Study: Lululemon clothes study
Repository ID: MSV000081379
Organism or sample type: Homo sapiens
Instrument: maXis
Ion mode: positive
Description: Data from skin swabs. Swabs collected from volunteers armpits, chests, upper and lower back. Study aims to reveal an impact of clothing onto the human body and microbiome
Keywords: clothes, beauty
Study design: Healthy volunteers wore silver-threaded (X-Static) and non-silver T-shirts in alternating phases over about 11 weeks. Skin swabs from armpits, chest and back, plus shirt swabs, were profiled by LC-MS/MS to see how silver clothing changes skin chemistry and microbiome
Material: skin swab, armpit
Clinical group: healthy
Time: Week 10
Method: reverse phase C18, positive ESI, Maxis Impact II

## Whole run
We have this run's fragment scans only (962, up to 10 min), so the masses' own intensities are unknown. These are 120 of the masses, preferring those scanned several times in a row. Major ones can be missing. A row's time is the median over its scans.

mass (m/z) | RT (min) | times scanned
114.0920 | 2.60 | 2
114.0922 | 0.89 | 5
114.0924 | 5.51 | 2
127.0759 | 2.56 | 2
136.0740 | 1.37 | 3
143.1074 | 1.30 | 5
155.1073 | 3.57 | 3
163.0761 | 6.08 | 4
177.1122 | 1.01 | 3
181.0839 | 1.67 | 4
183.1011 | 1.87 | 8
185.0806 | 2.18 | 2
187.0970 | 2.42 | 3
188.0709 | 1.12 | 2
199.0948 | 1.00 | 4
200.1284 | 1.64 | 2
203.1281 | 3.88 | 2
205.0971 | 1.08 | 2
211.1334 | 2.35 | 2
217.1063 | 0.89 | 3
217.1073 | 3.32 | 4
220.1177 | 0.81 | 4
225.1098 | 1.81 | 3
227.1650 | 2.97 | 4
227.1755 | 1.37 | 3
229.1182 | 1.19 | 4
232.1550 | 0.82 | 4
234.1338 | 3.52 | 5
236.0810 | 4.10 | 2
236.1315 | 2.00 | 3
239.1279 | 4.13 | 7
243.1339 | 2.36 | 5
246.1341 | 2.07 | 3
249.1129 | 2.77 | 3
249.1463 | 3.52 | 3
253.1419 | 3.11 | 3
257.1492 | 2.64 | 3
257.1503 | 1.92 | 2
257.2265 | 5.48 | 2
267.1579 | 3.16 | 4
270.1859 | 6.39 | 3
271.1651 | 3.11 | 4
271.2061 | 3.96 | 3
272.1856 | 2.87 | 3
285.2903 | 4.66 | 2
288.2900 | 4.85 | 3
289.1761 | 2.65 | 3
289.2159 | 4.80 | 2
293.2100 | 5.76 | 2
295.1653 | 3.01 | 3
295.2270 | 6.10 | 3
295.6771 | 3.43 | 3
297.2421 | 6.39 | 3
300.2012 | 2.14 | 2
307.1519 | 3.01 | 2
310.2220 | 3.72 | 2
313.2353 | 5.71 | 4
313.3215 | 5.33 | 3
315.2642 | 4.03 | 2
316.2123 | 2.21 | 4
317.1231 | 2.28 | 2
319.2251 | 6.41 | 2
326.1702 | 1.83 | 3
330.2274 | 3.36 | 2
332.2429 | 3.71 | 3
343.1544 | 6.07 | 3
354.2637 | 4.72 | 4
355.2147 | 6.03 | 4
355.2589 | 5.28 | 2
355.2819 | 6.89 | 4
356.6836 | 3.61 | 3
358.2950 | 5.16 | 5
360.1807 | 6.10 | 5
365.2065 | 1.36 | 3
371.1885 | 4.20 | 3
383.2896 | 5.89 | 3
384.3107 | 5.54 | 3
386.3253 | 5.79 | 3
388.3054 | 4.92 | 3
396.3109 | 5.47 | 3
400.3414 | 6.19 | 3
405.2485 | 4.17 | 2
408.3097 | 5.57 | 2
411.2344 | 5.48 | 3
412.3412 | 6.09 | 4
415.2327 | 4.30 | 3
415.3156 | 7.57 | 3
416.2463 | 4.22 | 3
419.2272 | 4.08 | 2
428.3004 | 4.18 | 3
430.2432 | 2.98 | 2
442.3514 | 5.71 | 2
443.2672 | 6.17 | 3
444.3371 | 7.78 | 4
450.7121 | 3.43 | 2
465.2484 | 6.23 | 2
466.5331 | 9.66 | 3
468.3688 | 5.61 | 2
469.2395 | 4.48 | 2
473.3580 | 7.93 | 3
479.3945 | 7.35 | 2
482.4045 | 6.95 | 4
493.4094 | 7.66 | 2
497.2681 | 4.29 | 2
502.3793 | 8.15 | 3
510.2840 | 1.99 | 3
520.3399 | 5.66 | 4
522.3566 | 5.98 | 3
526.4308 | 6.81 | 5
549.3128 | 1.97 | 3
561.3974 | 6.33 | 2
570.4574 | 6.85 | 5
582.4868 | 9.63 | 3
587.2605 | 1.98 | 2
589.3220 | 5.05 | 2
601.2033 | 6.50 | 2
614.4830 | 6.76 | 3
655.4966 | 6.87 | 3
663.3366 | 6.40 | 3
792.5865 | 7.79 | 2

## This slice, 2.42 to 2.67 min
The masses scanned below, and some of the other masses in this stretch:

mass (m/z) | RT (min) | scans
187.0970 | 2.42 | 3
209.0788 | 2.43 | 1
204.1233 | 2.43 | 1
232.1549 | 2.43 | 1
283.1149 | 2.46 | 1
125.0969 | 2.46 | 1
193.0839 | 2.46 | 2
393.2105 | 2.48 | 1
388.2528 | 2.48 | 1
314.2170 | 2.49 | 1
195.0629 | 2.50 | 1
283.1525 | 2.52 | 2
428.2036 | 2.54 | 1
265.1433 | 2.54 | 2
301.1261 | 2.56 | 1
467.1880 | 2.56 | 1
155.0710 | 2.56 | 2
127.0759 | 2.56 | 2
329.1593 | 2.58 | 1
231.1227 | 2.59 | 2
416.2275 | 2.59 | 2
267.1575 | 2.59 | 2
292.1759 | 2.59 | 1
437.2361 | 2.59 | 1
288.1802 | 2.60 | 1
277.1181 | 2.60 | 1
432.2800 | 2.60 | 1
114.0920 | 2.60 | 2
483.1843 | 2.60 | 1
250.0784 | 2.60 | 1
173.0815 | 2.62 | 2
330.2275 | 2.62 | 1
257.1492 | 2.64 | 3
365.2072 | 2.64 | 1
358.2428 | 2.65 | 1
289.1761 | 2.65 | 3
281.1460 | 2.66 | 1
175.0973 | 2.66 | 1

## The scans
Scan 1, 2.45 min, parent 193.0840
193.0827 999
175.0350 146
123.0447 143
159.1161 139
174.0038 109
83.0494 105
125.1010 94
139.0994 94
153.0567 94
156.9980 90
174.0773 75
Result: Best ion formula, uncertain: C9H14NaO3+. This scan alone may not settle the call.

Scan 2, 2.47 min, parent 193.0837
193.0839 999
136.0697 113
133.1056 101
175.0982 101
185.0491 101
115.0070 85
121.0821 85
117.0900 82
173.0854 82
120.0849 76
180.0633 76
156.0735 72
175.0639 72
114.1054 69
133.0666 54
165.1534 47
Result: Best ion formula, uncertain: C9H14NaO3+. This scan alone may not settle the call.

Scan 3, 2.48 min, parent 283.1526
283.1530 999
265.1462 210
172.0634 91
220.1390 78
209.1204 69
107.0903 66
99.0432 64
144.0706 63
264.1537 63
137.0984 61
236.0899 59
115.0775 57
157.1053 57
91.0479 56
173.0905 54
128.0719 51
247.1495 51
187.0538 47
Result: Best ion formula, uncertain: C15H23O5+. This scan alone may not settle the call.

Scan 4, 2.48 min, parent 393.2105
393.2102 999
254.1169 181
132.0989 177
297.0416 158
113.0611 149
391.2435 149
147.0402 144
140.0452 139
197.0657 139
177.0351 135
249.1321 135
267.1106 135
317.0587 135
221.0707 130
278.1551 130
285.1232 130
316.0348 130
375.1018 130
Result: The ion is C16H34NaO9+. Another ion of the same compound would help confirm this.

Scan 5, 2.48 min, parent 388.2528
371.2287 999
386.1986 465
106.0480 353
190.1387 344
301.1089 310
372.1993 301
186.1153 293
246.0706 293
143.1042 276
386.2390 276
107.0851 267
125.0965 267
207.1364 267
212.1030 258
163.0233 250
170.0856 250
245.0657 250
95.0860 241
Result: The ion is C16H38NO9+. This scan alone may not settle the call.

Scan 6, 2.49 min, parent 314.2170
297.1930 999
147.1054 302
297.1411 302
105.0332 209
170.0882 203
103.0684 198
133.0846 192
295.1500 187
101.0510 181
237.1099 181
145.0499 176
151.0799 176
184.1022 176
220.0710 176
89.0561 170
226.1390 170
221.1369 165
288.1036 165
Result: Best ion formula, uncertain: C13H32NO7+. The call may need more than this one scan.

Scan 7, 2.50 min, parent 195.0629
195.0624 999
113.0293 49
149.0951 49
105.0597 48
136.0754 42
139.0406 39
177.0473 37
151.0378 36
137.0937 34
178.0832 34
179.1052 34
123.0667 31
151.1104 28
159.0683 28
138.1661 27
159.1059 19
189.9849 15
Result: The ion is C8H12NaO4+. Another ion of the same compound would help confirm this.

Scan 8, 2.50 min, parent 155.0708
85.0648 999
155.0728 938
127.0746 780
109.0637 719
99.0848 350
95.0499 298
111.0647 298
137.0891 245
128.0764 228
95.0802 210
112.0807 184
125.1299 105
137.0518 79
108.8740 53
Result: Neutral losses: C2H4O2 to 95.0499. Tentative formulas, best first: C8H11O3+, score 0.76. The first would be C8H10O3 as [M+H]+. Under C8H11O3+: fragments: 127.0746 C7H11O2+, 109.0637 C7H9O+, 95.0499 C6H7O+, 85.0648 C5H9O+.

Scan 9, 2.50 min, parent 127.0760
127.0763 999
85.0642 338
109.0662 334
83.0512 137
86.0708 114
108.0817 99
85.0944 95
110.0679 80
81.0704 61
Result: Likely formula C7H10O2 ([M+H]+, ion C7H11O2+). Likely class: Organooxygen compounds.
Peak assignments:
m/z 81.0704 C6H9+ (CH2O2 lost)
m/z 85.0642 C5H9O+ (C2H2O lost)
m/z 109.0662 C7H9O+ (H2O lost)
m/z 127.0763 C7H11O2+ precursor
Candidates for C7H10O2 [M+H]+, with the chance of each:
5-methylhex-4-ene-2,3-dione, CC(=O)C(=O)C=C(C)C 46%
3-methylhex-3-ene-2,5-dione, CC(=O)C=C(C)C(C)=O 12%
hept-3-ene-2,6-dione, CC(=O)C=CCC(C)=O 4%
not listed 38%

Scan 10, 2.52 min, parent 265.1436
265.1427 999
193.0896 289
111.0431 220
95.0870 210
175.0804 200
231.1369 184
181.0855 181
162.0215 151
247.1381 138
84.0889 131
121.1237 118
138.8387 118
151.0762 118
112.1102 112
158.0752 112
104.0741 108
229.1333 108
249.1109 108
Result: Best ion formula, uncertain: C15H21O4+.

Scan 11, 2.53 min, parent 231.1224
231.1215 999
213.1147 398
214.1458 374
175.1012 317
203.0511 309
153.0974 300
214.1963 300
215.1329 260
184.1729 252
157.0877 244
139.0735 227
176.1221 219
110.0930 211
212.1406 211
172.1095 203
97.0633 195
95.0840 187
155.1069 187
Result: Best ion formula, uncertain: C11H19O5+. This scan alone may not settle the call. Some main peaks are unassigned, so the spectrum may be mixed.

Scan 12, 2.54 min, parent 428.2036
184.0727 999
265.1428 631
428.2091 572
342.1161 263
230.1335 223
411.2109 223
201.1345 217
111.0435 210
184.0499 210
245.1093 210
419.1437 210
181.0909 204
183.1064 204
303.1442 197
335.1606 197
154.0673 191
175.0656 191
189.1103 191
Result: Tentatively the lipid LPC 9:1;O2 (C17H34NO9P, [M+H]+). This scan alone may not settle the call.
Peak assignments:
m/z 111.0435 C6H7O2+
m/z 184.0727 C5H15NO4P+
m/z 189.1103 C9H17O4+
m/z 265.1428 C15H21O4+
m/z 335.1606 C15H28O6P+ (C2H7NO3 lost)
m/z 428.2091 C17H35NO9P+ precursor

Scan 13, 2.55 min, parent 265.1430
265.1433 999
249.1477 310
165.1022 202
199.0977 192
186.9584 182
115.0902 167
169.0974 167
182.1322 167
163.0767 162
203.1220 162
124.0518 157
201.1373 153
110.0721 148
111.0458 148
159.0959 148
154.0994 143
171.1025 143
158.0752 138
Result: Best ion formula, uncertain: C15H21O4+.

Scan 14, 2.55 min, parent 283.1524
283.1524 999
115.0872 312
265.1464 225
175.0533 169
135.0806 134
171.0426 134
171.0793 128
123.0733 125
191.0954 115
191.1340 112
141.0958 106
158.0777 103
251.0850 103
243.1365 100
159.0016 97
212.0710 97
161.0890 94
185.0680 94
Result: Best ion formula, uncertain: C15H23O5+. This scan alone may not settle the call.

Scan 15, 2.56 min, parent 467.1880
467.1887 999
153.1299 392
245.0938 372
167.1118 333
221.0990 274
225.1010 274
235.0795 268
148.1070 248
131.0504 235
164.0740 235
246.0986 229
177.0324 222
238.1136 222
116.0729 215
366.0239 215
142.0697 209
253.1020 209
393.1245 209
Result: Best ion formula, uncertain: C21H32NaO10+. Another ion of the same compound would help confirm this.

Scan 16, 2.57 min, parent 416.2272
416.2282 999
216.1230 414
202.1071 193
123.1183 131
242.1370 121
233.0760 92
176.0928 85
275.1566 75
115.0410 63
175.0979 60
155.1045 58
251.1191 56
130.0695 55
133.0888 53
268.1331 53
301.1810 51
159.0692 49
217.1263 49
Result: Likely formula C20H33NO8 ([M+H]+, ion C20H34NO8+). This scan alone may not settle the call.
Peak assignments:
m/z 123.1183 C9H15+
m/z 175.0979 C8H15O4+
m/z 176.0928 C7H14NO4+
m/z 202.1071 C9H16NO4+
m/z 216.1230 C10H18NO4+
m/z 242.1370 C12H20NO4+
m/z 268.1331 C17H18NO2+
m/z 301.1810 C19H25O3+
m/z 416.2282 C20H34NO8+ precursor
Candidates for C20H33NO8 [M+H]+, with the chance of each:
COC(=O)CCC(=O)OCCN1C(C)(C)CC(OC(=O)CCC(=O)O)CC1(C)C (in silico) 16%
not listed 84%

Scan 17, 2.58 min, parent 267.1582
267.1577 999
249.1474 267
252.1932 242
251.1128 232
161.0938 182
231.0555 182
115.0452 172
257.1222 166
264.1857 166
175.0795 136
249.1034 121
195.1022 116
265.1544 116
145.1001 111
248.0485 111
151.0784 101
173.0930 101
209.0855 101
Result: Best ion formula, uncertain: C15H23O4+. This scan alone may not settle the call. Some main peaks are unassigned, so the spectrum may be mixed.

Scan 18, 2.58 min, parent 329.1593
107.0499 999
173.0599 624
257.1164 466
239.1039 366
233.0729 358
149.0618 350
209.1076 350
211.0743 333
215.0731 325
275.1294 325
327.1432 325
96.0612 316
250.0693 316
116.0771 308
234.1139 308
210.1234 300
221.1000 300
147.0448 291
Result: Best ion formula, uncertain: C16H25O7+. This scan alone may not settle the call. Some main peaks are unassigned, so the spectrum may be mixed.

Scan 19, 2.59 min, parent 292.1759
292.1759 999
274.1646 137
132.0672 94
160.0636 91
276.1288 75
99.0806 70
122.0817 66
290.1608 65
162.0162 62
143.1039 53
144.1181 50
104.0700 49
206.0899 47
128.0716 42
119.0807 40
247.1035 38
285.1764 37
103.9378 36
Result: Neutral losses: H2O to 274.1646. Fragments with one fitting formula: 104.0700 C4H10NO2+.

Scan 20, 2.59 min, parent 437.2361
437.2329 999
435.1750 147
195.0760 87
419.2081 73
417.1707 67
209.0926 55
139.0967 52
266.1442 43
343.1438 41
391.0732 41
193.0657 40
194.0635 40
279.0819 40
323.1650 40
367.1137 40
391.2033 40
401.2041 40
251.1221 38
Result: Best ion formula, uncertain: C18H38NaO10+. Another ion of the same compound would help confirm this.

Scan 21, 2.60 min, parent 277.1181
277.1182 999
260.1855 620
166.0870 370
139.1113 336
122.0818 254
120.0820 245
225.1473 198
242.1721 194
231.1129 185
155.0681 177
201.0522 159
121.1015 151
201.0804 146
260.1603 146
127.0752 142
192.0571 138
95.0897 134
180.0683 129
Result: Best ion formula, uncertain: C14H17N2O4+. This scan alone may not settle the call.

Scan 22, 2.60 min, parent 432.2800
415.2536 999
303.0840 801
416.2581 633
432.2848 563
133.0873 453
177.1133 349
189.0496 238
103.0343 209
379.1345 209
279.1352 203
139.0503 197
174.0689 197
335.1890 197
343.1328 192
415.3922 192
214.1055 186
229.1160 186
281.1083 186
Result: The ion is C18H42NO10+. This scan alone may not settle the call.

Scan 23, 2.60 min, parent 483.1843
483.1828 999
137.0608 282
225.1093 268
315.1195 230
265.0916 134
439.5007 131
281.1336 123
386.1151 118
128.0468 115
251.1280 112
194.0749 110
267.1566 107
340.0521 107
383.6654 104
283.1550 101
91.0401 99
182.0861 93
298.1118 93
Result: [M+Na]+ of C21H32O11; a weak lead is CC(CCc1ccc(O)cc1)OC1OC(COC2OCC(O)(CO)C2O)C(O)C(O)C1O or something close to it. Another ion of the same compound would help confirm this.
Peak assignments:
m/z 91.0401 C3H7O3+
m/z 137.0608 C8H9O2+
m/z 225.1093 C10H18NaO4+
m/z 281.1336 C13H22NaO5+
m/z 483.1828 C21H32NaO11+ precursor

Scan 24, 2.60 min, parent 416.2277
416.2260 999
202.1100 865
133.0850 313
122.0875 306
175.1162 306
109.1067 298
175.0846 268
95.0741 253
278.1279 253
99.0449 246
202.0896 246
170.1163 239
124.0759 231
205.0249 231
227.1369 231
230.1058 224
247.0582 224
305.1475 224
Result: The ion is C20H34NO8+. This scan alone may not settle the call. Some main peaks are unassigned, so the spectrum may be mixed.

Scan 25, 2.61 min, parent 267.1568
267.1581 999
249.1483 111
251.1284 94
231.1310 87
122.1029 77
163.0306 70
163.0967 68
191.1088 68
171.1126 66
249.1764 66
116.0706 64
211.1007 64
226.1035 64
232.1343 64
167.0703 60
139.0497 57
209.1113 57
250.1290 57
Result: Best ion formula, uncertain: C15H23O4+. This scan alone may not settle the call.

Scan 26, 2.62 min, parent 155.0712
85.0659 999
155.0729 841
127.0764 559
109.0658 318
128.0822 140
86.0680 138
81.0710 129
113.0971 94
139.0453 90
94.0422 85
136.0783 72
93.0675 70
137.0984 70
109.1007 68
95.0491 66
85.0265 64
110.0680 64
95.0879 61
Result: Neutral losses: CO to 127.0764, CH2O2 to 109.0658, C2H2O3 to 81.0710. Tentative formulas, best first: C8H11O3+, score 0.91. The first would be C8H10O3 as [M+H]+. Under C8H11O3+: peaks explained: 127.0764 C7H11O2+, 109.0658 C7H9O+, 95.0491 C6H7O+, 85.0659 C5H9O+, 81.0710 C6H9+.

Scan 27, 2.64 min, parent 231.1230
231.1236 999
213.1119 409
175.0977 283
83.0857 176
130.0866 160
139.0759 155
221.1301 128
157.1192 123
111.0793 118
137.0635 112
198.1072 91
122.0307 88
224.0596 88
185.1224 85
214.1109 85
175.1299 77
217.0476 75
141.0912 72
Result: Best ion formula, uncertain: C11H19O5+.

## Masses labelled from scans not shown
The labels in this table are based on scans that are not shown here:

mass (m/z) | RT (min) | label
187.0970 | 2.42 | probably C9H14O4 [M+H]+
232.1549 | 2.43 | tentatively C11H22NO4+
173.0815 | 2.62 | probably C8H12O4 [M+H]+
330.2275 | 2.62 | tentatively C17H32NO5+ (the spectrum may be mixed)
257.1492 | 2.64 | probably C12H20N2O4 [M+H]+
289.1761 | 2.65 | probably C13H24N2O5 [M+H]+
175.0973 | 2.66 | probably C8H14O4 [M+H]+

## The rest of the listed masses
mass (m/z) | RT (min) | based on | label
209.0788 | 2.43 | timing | probably [M+Na]+ of the molecule that gives 187.0970 (C9H14O4)
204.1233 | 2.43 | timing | probably [M+NH4]+ of the molecule that gives 187.0970 (C9H14O4)
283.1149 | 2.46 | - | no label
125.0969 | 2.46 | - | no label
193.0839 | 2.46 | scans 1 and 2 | tentatively C9H14NaO3+
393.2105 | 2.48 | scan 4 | probably C16H34NaO9+
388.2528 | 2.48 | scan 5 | probably C16H38NO9+
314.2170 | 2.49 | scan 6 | tentatively C13H32NO7+
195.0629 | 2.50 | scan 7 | probably C8H12NaO4+
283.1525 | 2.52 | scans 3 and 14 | tentatively C15H23O5+
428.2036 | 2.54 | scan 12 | tentatively LPC 9:1;O2, C17H34NO9P [M+H]+
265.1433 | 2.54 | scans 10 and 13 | tentatively C15H21O4+
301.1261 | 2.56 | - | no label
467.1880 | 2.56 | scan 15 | tentatively C21H32NaO10+
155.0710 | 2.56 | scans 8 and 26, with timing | probably [M+H-H2O]+ of the molecule that gives 173.0815 (C8H12O4)
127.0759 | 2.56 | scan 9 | probably C7H10O2 [M+H]+
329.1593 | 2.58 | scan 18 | tentatively C16H25O7+ (the spectrum may be mixed)
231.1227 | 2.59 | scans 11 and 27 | tentatively C11H19O5+ (the spectrum may be mixed)
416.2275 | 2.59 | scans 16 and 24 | probably C20H33NO8 [M+H]+
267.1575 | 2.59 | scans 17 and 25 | tentatively C15H23O4+ (the spectrum may be mixed)
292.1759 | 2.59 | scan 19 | no label
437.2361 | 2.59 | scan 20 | tentatively C18H38NaO10+
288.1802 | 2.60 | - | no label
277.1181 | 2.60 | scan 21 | tentatively C14H17N2O4+
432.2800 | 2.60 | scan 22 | probably C18H42NO10+
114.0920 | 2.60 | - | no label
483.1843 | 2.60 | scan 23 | tentatively CC(CCc1ccc(O)cc1)OC1OC(COC2OCC(O)(CO)C2O)C(O)C(O)C1O or an isomer, C21H32O11 [M+Na]+
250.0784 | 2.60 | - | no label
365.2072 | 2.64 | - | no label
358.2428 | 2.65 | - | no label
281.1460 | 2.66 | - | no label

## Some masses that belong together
- At 2.42 min, 3 masses probably come from one molecule, C9H14O4: 187.0970 [M+H]+, 209.0788 [M+Na]+ and 204.1233 [M+NH4]+.
- At 2.62 min, 2 masses probably come from one molecule, C8H12O4: 173.0815 [M+H]+ and 155.0710 [M+H-H2O]+.